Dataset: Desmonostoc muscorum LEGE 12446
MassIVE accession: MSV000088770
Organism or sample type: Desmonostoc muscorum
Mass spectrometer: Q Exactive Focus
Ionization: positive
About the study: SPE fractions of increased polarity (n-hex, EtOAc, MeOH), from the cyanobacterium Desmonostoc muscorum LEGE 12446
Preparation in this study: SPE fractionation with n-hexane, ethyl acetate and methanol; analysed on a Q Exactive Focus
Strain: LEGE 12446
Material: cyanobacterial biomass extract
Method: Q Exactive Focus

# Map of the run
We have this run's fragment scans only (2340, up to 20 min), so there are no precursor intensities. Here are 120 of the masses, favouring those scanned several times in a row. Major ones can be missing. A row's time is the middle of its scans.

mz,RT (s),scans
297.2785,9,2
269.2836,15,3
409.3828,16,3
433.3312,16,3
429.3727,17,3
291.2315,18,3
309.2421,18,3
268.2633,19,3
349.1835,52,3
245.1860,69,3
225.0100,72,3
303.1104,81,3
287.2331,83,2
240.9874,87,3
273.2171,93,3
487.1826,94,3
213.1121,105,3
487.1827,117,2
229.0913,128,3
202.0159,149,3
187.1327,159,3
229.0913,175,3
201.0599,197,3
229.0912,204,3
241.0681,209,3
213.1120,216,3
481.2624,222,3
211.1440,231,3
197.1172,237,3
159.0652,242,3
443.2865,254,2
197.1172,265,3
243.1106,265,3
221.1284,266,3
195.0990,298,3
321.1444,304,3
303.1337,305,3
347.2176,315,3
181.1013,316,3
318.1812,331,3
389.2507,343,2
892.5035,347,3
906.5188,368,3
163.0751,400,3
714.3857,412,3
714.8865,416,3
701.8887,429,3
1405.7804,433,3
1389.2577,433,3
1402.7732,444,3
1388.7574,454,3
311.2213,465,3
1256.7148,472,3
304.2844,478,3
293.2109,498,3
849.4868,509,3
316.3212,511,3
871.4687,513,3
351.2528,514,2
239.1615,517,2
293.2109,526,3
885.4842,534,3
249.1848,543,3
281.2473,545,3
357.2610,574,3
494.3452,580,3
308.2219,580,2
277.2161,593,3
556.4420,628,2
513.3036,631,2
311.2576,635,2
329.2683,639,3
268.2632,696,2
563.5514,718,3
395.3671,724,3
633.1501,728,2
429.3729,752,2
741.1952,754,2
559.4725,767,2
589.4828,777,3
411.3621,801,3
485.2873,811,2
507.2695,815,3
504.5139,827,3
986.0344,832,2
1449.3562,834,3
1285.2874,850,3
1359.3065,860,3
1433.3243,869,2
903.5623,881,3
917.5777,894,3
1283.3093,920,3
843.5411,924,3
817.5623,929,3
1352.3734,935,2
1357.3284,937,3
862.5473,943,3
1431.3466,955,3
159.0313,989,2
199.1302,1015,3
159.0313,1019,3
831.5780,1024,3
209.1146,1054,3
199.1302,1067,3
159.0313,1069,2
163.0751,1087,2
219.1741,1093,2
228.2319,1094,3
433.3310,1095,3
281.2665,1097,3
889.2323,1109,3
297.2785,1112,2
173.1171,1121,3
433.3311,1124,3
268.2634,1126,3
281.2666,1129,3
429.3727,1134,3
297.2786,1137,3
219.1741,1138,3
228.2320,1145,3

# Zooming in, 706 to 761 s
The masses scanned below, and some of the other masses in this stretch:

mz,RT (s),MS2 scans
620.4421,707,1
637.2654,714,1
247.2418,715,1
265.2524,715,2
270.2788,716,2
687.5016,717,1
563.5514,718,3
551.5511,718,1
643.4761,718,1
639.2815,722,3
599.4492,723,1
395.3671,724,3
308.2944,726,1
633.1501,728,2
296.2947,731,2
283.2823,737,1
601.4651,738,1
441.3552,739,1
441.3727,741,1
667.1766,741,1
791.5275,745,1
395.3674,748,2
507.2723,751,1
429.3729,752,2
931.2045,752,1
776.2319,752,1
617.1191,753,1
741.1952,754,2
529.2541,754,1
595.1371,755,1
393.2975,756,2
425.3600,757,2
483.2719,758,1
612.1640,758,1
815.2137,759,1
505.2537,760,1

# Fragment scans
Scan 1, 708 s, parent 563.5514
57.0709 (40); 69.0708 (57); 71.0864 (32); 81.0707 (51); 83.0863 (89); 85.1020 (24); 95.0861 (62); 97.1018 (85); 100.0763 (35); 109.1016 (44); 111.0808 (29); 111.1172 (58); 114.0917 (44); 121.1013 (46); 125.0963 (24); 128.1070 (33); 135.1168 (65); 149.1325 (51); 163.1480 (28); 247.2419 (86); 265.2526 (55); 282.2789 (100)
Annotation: Ion formula C36H71N2O2+; adduct and structure open. Estimated probability 1.00. Likely class: Fatty Acyls.
Assigned peaks:
- m/z 57.0709 C4H9+
- m/z 69.0708 C5H9+
- m/z 71.0864 C5H11+
- m/z 81.0707 C6H9+
- m/z 83.0863 C6H11+
- m/z 85.1020 C6H13+
- m/z 95.0861 C7H11+
- m/z 97.1018 C7H13+
- m/z 100.0763 C5H10NO+
- m/z 109.1016 C8H13+
- m/z 111.0808 C7H11O+
- m/z 111.1172 C8H15+
- m/z 114.0917 C6H12NO+
- m/z 121.1013 C9H13+
- m/z 125.0963 C8H13O+
- m/z 128.1070 C7H14NO+
- m/z 135.1168 C10H15+
- m/z 149.1325 C11H17+

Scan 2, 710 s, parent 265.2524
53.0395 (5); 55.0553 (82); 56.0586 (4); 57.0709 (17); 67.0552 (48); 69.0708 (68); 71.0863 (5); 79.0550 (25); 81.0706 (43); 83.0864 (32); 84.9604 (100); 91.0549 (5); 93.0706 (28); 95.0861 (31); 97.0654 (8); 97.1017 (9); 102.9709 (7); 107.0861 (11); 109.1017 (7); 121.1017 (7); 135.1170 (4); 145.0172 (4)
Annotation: Ion formula C18H33O+; adduct and structure open. Estimated probability 0.99.
Assigned peaks:
- m/z 53.0395 C4H5+
- m/z 55.0553 C4H7+
- m/z 57.0709 C4H9+
- m/z 67.0552 C5H7+
- m/z 69.0708 C5H9+
- m/z 71.0863 C5H11+
- m/z 79.0550 C6H7+
- m/z 81.0706 C6H9+
- m/z 83.0864 C6H11+
- m/z 91.0549 C7H7+
- m/z 93.0706 C7H9+
- m/z 95.0861 C7H11+
- m/z 97.0654 C6H9O+
- m/z 97.1017 C7H13+
- m/z 107.0861 C8H11+
- m/z 109.1017 C8H13+
- m/z 121.1017 C9H13+
- m/z 135.1170 C10H15+

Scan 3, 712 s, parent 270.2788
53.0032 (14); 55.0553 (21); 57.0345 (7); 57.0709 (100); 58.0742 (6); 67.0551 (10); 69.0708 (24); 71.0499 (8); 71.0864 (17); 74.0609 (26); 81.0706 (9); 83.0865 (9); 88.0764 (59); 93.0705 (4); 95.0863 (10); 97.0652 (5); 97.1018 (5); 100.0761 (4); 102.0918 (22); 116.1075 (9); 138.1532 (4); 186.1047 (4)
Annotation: [M+H]+ of C17H35NO; a weak lead is Heptadecanamide, CCCCCCCCCCCCCCCCC(N)=O or something close to it. Estimated probability 0.56. Likely class: Fatty Acyls.
Assigned peaks:
- m/z 55.0553 C4H7+
- m/z 57.0345 C3H5O+
- m/z 57.0709 C4H9+
- m/z 67.0551 C5H7+
- m/z 69.0708 C5H9+
- m/z 71.0499 C4H7O+
- m/z 71.0864 C5H11+
- m/z 74.0609 C3H8NO+
- m/z 81.0706 C6H9+
- m/z 83.0865 C6H11+
- m/z 88.0764 C4H10NO+
- m/z 93.0705 C7H9+
- m/z 95.0863 C7H11+
- m/z 97.0652 C6H9O+
- m/z 97.1018 C7H13+
- m/z 100.0761 C5H10NO+
- m/z 102.0918 C5H12NO+
- m/z 116.1075 C6H14NO+

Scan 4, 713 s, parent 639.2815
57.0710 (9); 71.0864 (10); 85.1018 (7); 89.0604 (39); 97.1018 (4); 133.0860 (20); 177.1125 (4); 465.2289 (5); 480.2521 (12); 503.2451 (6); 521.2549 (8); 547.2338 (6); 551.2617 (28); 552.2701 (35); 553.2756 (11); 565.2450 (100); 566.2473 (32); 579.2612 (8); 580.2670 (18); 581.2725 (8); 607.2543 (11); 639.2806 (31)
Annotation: Fragments with one fitting formula: 89.0604 C4H9O2+, 85.1018 C6H13+, 71.0864 C5H11+.

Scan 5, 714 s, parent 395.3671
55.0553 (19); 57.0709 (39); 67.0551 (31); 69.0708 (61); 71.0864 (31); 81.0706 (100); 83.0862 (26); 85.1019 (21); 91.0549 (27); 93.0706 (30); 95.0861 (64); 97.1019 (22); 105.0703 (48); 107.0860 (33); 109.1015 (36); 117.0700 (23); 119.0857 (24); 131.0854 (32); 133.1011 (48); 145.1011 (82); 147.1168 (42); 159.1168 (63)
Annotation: Ion C29H47+, likely [M+H-2H2O]+ of C29H50O2; structure open. Estimated probability 0.86. Likely class: Steroids and steroid derivatives.
Assigned peaks:
- m/z 55.0553 C4H7+
- m/z 57.0709 C4H9+
- m/z 67.0551 C5H7+
- m/z 69.0708 C5H9+
- m/z 71.0864 C5H11+
- m/z 81.0706 C6H9+
- m/z 83.0862 C6H11+
- m/z 85.1019 C6H13+
- m/z 91.0549 C7H7+
- m/z 93.0706 C7H9+
- m/z 95.0861 C7H11+
- m/z 97.1019 C7H13+
- m/z 105.0703 C8H9+
- m/z 107.0860 C8H11+
- m/z 109.1015 C8H13+
- m/z 117.0700 C9H9+
- m/z 119.0857 C9H11+
- m/z 131.0854 C10H11+
- m/z 133.1011 C10H13+
- m/z 145.1011 C11H13+
- m/z 147.1168 C11H15+

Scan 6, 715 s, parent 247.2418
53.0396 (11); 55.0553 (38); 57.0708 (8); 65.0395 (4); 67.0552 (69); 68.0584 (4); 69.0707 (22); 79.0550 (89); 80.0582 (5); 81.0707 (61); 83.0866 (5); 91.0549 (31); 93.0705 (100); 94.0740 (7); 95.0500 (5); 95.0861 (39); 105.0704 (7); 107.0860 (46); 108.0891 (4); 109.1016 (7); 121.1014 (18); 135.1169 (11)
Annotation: Ion formula C18H31+; adduct and structure open. Estimated probability 0.99.
Assigned peaks:
- m/z 53.0396 C4H5+
- m/z 55.0553 C4H7+
- m/z 57.0708 C4H9+
- m/z 67.0552 C5H7+
- m/z 69.0707 C5H9+
- m/z 79.0550 C6H7+
- m/z 81.0707 C6H9+
- m/z 83.0866 C6H11+
- m/z 91.0549 C7H7+
- m/z 93.0705 C7H9+
- m/z 95.0861 C7H11+
- m/z 105.0704 C8H9+
- m/z 107.0860 C8H11+
- m/z 109.1016 C8H13+
- m/z 121.1014 C9H13+
- m/z 135.1169 C10H15+
Candidates, with the chance of each:
- octadeca-3,6,9,12-tetraene, CCC=CCC=CCC=CCC=CCCCCC as [M+H]+: 0.19
- octadeca-7,9,12-trien-6-ol, CCCCCC=CCC=CC=CC(O)CCCCC as [M+H-H2O]+: 0.07
- other: 0.74

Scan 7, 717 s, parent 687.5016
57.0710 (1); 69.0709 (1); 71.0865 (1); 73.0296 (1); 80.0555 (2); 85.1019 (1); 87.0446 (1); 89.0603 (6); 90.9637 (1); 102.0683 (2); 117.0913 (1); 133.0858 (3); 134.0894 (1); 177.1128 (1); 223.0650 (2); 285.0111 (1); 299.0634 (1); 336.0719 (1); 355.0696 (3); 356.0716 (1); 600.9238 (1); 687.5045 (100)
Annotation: Fragments with one fitting formula: 117.0913 C6H13O2+, 89.0603 C4H9O2+, 87.0446 C4H7O2+, 85.1019 C6H13+, 71.0865 C5H11+.

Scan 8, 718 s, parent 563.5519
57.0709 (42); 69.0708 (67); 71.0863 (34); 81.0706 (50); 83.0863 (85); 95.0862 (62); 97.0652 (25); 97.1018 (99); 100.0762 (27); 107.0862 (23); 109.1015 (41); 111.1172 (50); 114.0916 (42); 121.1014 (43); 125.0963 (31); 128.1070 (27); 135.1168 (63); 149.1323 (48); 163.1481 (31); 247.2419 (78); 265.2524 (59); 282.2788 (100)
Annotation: Ion formula C36H71N2O2+; adduct and structure open. Estimated probability 1.00. Likely class: Fatty Acyls.
Assigned peaks:
- m/z 57.0709 C4H9+
- m/z 69.0708 C5H9+
- m/z 71.0863 C5H11+
- m/z 81.0706 C6H9+
- m/z 83.0863 C6H11+
- m/z 95.0862 C7H11+
- m/z 97.0652 C6H9O+
- m/z 97.1018 C7H13+
- m/z 100.0762 C5H10NO+
- m/z 107.0862 C8H11+
- m/z 109.1015 C8H13+
- m/z 111.1172 C8H15+
- m/z 114.0916 C6H12NO+
- m/z 121.1014 C9H13+
- m/z 125.0963 C8H13O+
- m/z 128.1070 C7H14NO+
- m/z 135.1168 C10H15+

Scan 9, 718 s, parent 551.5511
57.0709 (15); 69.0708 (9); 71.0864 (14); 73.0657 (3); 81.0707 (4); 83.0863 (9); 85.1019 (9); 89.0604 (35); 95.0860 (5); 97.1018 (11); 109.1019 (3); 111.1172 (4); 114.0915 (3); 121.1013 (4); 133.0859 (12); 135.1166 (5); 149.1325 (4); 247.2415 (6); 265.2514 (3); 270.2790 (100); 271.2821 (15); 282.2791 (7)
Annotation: Ion formula probably C35H71N2O2+.

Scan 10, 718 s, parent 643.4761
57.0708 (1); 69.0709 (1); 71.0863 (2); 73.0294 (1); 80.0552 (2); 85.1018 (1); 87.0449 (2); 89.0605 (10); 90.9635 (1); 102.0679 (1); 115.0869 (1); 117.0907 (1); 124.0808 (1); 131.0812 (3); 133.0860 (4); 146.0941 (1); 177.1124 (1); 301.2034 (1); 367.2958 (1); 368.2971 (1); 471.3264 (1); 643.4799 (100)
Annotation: Fragments with one fitting formula: 115.0869 C5H11N2O+, 89.0605 C4H9O2+, 87.0449 C4H7O2+, 85.1018 C6H13+, 71.0863 C5H11+.

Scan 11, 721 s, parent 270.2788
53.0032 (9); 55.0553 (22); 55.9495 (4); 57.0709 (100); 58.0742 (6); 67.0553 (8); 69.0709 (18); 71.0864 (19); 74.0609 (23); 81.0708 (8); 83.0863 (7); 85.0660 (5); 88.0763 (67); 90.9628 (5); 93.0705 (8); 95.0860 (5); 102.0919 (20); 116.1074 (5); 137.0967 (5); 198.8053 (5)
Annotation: [M+H]+ of C17H35NO; a weak lead is Heptadecanamide, CCCCCCCCCCCCCCCCC(N)=O or something close to it. Estimated probability 0.56.
Assigned peaks:
- m/z 55.0553 C4H7+
- m/z 57.0709 C4H9+
- m/z 67.0553 C5H7+
- m/z 69.0709 C5H9+
- m/z 71.0864 C5H11+
- m/z 74.0609 C3H8NO+
- m/z 81.0708 C6H9+
- m/z 83.0863 C6H11+
- m/z 85.0660 C5H9O+
- m/z 88.0763 C4H10NO+
- m/z 93.0705 C7H9+
- m/z 95.0860 C7H11+
- m/z 102.0919 C5H12NO+
- m/z 116.1074 C6H14NO+

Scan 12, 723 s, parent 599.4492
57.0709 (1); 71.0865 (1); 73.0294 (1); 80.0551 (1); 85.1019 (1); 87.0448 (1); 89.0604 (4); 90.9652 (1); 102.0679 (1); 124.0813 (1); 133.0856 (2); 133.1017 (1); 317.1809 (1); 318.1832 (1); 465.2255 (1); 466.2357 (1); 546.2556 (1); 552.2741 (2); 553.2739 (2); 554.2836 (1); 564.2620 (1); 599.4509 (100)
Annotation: Fragments with one fitting formula: 133.1017 C10H13+, 89.0604 C4H9O2+, 87.0448 C4H7O2+, 85.1019 C6H13+, 71.0865 C5H11+.

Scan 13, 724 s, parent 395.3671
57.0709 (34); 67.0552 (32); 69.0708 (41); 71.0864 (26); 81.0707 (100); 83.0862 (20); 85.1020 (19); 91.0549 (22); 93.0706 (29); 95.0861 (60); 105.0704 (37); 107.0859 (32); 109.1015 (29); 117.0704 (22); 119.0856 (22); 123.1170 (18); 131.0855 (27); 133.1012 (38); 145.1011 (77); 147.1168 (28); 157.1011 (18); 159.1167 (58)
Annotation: Ion C29H47+, likely [M+H-2H2O]+ of C29H50O2; structure open. Estimated probability 0.86. Likely class: Steroids and steroid derivatives.
Assigned peaks:
- m/z 57.0709 C4H9+
- m/z 67.0552 C5H7+
- m/z 69.0708 C5H9+
- m/z 71.0864 C5H11+
- m/z 81.0707 C6H9+
- m/z 83.0862 C6H11+
- m/z 85.1020 C6H13+
- m/z 91.0549 C7H7+
- m/z 93.0706 C7H9+
- m/z 95.0861 C7H11+
- m/z 105.0704 C8H9+
- m/z 107.0859 C8H11+
- m/z 109.1015 C8H13+
- m/z 117.0704 C9H9+
- m/z 119.0856 C9H11+
- m/z 123.1170 C9H15+
- m/z 131.0855 C10H11+
- m/z 133.1012 C10H13+
- m/z 145.1011 C11H13+
- m/z 147.1168 C11H15+

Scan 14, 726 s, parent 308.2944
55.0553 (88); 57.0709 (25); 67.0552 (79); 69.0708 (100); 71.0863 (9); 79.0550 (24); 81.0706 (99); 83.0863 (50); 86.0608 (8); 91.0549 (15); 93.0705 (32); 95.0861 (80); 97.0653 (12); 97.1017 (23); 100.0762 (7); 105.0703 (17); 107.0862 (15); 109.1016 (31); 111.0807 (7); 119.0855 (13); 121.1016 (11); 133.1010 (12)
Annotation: Ion formula C20H38NO+; adduct and structure open. Estimated probability 0.99.
Assigned peaks:
- m/z 55.0553 C4H7+
- m/z 57.0709 C4H9+
- m/z 67.0552 C5H7+
- m/z 69.0708 C5H9+
- m/z 71.0863 C5H11+
- m/z 79.0550 C6H7+
- m/z 81.0706 C6H9+
- m/z 83.0863 C6H11+
- m/z 86.0608 C4H8NO+
- m/z 91.0549 C7H7+
- m/z 93.0705 C7H9+
- m/z 95.0861 C7H11+
- m/z 97.0653 C6H9O+
- m/z 97.1017 C7H13+
- m/z 100.0762 C5H10NO+
- m/z 105.0703 C8H9+
- m/z 107.0862 C8H11+
- m/z 109.1016 C8H13+
- m/z 111.0807 C7H11O+
- m/z 119.0855 C9H11+
- m/z 121.1016 C9H13+
- m/z 133.1010 C10H13+

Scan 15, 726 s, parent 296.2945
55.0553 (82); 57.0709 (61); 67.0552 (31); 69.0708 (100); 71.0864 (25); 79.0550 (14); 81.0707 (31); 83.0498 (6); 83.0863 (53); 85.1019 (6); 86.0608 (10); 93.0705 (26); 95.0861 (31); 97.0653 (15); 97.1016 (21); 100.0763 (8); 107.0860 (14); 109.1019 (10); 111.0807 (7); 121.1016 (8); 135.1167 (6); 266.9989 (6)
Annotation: Ion formula C19H38NO+; adduct and structure open. Estimated probability 1.00.
Assigned peaks:
- m/z 55.0553 C4H7+
- m/z 57.0709 C4H9+
- m/z 67.0552 C5H7+
- m/z 69.0708 C5H9+
- m/z 71.0864 C5H11+
- m/z 79.0550 C6H7+
- m/z 81.0707 C6H9+
- m/z 83.0498 C5H7O+
- m/z 83.0863 C6H11+
- m/z 85.1019 C6H13+
- m/z 86.0608 C4H8NO+
- m/z 93.0705 C7H9+
- m/z 95.0861 C7H11+
- m/z 97.0653 C6H9O+
- m/z 97.1016 C7H13+
- m/z 100.0763 C5H10NO+
- m/z 107.0860 C8H11+
- m/z 109.1019 C8H13+
- m/z 111.0807 C7H11O+
- m/z 121.1016 C9H13+
- m/z 135.1167 C10H15+

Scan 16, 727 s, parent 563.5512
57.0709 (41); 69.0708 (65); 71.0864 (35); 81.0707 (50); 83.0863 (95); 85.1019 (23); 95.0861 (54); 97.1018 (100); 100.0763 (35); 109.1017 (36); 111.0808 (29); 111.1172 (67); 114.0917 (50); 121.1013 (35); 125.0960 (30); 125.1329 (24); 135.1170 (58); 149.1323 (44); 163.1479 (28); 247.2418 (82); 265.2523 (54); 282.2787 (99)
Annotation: Ion formula C36H71N2O2+; adduct and structure open. Estimated probability 1.00. Likely class: Fatty Acyls.
Assigned peaks:
- m/z 57.0709 C4H9+
- m/z 69.0708 C5H9+
- m/z 71.0864 C5H11+
- m/z 81.0707 C6H9+
- m/z 83.0863 C6H11+
- m/z 85.1019 C6H13+
- m/z 95.0861 C7H11+
- m/z 97.1018 C7H13+
- m/z 100.0763 C5H10NO+
- m/z 109.1017 C8H13+
- m/z 111.0808 C7H11O+
- m/z 111.1172 C8H15+
- m/z 114.0917 C6H12NO+
- m/z 121.1013 C9H13+
- m/z 125.0960 C8H13O+
- m/z 125.1329 C9H17+
- m/z 135.1170 C10H15+

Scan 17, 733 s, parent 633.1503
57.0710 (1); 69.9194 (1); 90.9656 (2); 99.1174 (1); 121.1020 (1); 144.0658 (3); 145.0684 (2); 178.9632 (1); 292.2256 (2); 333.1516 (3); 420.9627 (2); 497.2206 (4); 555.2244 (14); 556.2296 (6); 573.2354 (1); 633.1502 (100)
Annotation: Fragments with one fitting formula: 121.1020 C9H13+, 99.1174 C7H15+.

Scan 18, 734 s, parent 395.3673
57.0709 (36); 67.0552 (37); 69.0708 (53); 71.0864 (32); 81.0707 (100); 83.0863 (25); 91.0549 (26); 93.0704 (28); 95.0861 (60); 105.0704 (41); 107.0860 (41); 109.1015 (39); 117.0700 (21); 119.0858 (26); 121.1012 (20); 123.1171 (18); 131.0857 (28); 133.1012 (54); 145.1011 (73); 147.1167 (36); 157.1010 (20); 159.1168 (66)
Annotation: Fragments with one fitting formula: 123.1171 C9H15+, 119.0858 C9H11+, 117.0700 C9H9+, 109.1015 C8H13+, 107.0860 C8H11+, 105.0704 C8H9+, 95.0861 C7H11+, 93.0704 C7H9+, 91.0549 C7H7+, 83.0863 C6H11+, 81.0707 C6H9+, 71.0864 C5H11+.

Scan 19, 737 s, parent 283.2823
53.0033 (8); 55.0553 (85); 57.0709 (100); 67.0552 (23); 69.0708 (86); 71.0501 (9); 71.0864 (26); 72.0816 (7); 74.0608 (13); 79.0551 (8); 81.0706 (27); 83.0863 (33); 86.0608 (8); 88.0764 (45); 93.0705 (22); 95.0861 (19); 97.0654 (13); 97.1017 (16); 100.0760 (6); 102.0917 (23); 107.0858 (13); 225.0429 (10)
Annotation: Fragments with one fitting formula: 83.0863 C6H11+, 81.0706 C6H9+, 79.0551 C6H7+, 74.0608 C3H8NO+, 72.0816 C4H10N+, 71.0864 C5H11+, 71.0501 C4H7O+, 69.0708 C5H9+.

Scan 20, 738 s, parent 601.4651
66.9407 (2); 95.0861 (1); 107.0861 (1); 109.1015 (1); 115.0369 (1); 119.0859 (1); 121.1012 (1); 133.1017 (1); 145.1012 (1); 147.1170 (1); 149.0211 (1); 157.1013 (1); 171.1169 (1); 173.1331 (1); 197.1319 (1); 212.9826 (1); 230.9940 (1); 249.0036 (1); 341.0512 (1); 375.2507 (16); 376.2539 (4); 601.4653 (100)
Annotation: Fragments with one fitting formula: 133.1017 C10H13+, 95.0861 C7H11+.

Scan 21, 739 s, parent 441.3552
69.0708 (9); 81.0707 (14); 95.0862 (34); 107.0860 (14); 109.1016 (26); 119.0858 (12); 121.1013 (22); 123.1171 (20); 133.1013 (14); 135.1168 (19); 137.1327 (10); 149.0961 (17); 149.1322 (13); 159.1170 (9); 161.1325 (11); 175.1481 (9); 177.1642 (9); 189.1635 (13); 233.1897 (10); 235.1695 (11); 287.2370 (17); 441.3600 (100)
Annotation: Fragments with one fitting formula: 123.1171 C9H15+, 119.0858 C9H11+, 109.1016 C8H13+, 107.0860 C8H11+, 95.0862 C7H11+, 81.0707 C6H9+, 69.0708 C5H9+.

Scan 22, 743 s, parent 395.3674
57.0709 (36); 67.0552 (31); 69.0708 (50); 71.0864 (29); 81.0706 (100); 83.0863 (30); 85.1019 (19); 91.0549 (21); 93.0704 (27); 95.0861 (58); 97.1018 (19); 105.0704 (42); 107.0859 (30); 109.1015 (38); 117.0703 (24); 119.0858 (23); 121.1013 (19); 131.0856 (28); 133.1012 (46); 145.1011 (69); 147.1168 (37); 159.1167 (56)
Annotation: Fragments with one fitting formula: 119.0858 C9H11+, 117.0703 C9H9+, 109.1015 C8H13+, 107.0859 C8H11+, 105.0704 C8H9+, 97.1018 C7H13+, 95.0861 C7H11+, 93.0704 C7H9+, 91.0549 C7H7+, 85.1019 C6H13+, 83.0863 C6H11+, 81.0706 C6H9+, 71.0864 C5H11+, 69.0708 C5H9+.

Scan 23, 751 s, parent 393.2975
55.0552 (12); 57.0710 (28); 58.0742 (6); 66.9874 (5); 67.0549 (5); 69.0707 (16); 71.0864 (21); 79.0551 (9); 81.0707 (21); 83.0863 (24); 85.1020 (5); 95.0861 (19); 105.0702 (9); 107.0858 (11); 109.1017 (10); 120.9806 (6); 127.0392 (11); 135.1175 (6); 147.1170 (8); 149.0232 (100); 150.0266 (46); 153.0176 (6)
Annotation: Ion formula C22H42NaO4+; adduct and structure open. Estimated probability 0.93. Likely class: Fatty Acyls. This ion alone may not settle the call.
Assigned peaks:
- m/z 55.0552 C4H7+
- m/z 57.0710 C4H9+
- m/z 67.0549 C5H7+
- m/z 69.0707 C5H9+
- m/z 71.0864 C5H11+
- m/z 79.0551 C6H7+
- m/z 81.0707 C6H9+
- m/z 83.0863 C6H11+
- m/z 85.1020 C6H13+
- m/z 95.0861 C7H11+
- m/z 105.0702 C8H9+
- m/z 107.0858 C8H11+
- m/z 109.1017 C8H13+
- m/z 127.0392 C6H7O3+
- m/z 135.1175 C10H15+
- m/z 147.1170 C11H15+
- m/z 153.0176 C5H6NaO4+

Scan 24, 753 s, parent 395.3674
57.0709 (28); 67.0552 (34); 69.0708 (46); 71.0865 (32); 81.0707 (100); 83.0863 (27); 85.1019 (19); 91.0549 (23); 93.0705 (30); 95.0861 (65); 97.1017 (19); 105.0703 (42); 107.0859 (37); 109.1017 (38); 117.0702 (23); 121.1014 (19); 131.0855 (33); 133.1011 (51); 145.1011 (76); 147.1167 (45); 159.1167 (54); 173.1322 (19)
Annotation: Ion C29H47+, likely [M+H-2H2O]+ of C29H50O2; structure open. Estimated probability 0.79. Likely class: Steroids and steroid derivatives. A better scan would help confirm this.
Assigned peaks:
- m/z 57.0709 C4H9+
- m/z 67.0552 C5H7+
- m/z 69.0708 C5H9+
- m/z 71.0865 C5H11+
- m/z 81.0707 C6H9+
- m/z 83.0863 C6H11+
- m/z 85.1019 C6H13+
- m/z 91.0549 C7H7+
- m/z 93.0705 C7H9+
- m/z 95.0861 C7H11+
- m/z 97.1017 C7H13+
- m/z 105.0703 C8H9+
- m/z 107.0859 C8H11+
- m/z 109.1017 C8H13+
- m/z 117.0702 C9H9+
- m/z 121.1014 C9H13+
- m/z 131.0855 C10H11+
- m/z 133.1011 C10H13+
- m/z 145.1011 C11H13+
- m/z 147.1167 C11H15+

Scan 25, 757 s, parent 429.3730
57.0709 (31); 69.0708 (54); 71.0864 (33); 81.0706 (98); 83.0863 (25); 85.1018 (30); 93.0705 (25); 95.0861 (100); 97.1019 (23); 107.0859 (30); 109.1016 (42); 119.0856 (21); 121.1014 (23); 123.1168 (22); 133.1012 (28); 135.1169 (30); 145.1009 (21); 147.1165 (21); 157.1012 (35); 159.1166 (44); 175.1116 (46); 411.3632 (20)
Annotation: Ion C29H49O2+, likely [M+H]+ of C29H48O2; structure open. Estimated probability 0.77.
Assigned peaks:
- m/z 57.0709 C4H9+
- m/z 69.0708 C5H9+
- m/z 71.0864 C5H11+
- m/z 81.0706 C6H9+
- m/z 83.0863 C6H11+
- m/z 85.1018 C6H13+
- m/z 93.0705 C7H9+
- m/z 95.0861 C7H11+
- m/z 97.1019 C7H13+
- m/z 107.0859 C8H11+
- m/z 109.1016 C8H13+
- m/z 119.0856 C9H11+
- m/z 121.1014 C9H13+
- m/z 123.1168 C9H15+
- m/z 133.1012 C10H13+
- m/z 135.1169 C10H15+
- m/z 157.1012 C12H13+
- m/z 411.3632 C29H47O+ (loss of H2O)
Candidates for C29H48O2 [M+H]+, with the chance of each:
- CCC(CCC(C)C1CCC2C3C(=O)C=C4CC(O)CCC4(C)C3CCC12C)C(C)C: 0.19
- Stigmastane-3,6-dione, CCC(CCC(C)C1CCC2C3CC(=O)C4CC(=O)CCC4(C)C3CCC12C)C(C)C: 0.07
- CCC(CCC(C)C1CCC2C3C(C=O)=C4CC(O)CCC4(C)C3CCC12C)C(C)C: 0.04
- CCC(CCC(C)C1CCC2C3C(=O)C(=O)C4CCCCC4(C)C3CCC12C)C(C)C: 0.03
- other: 0.67

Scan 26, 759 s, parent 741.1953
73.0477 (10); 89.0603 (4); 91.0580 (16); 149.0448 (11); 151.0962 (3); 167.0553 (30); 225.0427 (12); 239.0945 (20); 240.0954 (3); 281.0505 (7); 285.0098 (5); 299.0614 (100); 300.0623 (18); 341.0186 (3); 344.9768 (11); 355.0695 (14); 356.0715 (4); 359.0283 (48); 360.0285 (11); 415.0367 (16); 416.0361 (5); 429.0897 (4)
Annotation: Reads as siloxane background ion. Estimated probability 0.95.

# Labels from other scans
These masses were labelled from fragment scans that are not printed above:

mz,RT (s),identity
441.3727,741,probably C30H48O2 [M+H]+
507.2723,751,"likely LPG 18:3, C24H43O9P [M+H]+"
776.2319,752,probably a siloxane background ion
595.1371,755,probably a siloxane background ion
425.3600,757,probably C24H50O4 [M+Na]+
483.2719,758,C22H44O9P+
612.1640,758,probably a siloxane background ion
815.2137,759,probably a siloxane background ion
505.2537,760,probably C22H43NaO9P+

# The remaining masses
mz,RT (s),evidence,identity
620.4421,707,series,"probably a PEG-type polymer or detergent, one of a series with steps of C2H4O"
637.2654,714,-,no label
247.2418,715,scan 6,C18H31+
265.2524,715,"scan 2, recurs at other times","C18H33O+ (perhaps background, or a peak's tail)"
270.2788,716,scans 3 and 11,"tentatively Heptadecanamide or an isomer, C17H35NO [M+H]+, usually a lab contaminant"
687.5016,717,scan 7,no label
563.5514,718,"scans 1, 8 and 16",C36H71N2O2+
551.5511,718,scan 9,tentatively C35H71N2O2+
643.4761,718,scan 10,no label
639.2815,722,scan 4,no label
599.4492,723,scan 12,no label
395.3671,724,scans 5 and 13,probably C29H50O2 [M+H-2H2O]+
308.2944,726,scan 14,C20H38NO+
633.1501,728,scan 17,no label
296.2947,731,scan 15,C19H38NO+
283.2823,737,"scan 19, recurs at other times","no label (perhaps background, or a peak's tail)"
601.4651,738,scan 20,no label
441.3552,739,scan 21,no label
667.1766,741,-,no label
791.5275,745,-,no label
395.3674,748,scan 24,probably C29H50O2 [M+H-2H2O]+
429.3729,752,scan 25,probably C29H48O2 [M+H]+
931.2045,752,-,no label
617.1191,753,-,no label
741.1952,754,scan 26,probably a siloxane background ion
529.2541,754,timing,probably [M+Na]+ of the molecule that gives 507.2723 (likely LPG 18:3)
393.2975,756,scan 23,probably C22H42NaO4+

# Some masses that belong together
- At 751 s, 2 masses probably come from one molecule, likely LPG 18:3 (C24H43O9P): 507.2723 [M+H]+ and 529.2541 [M+Na]+.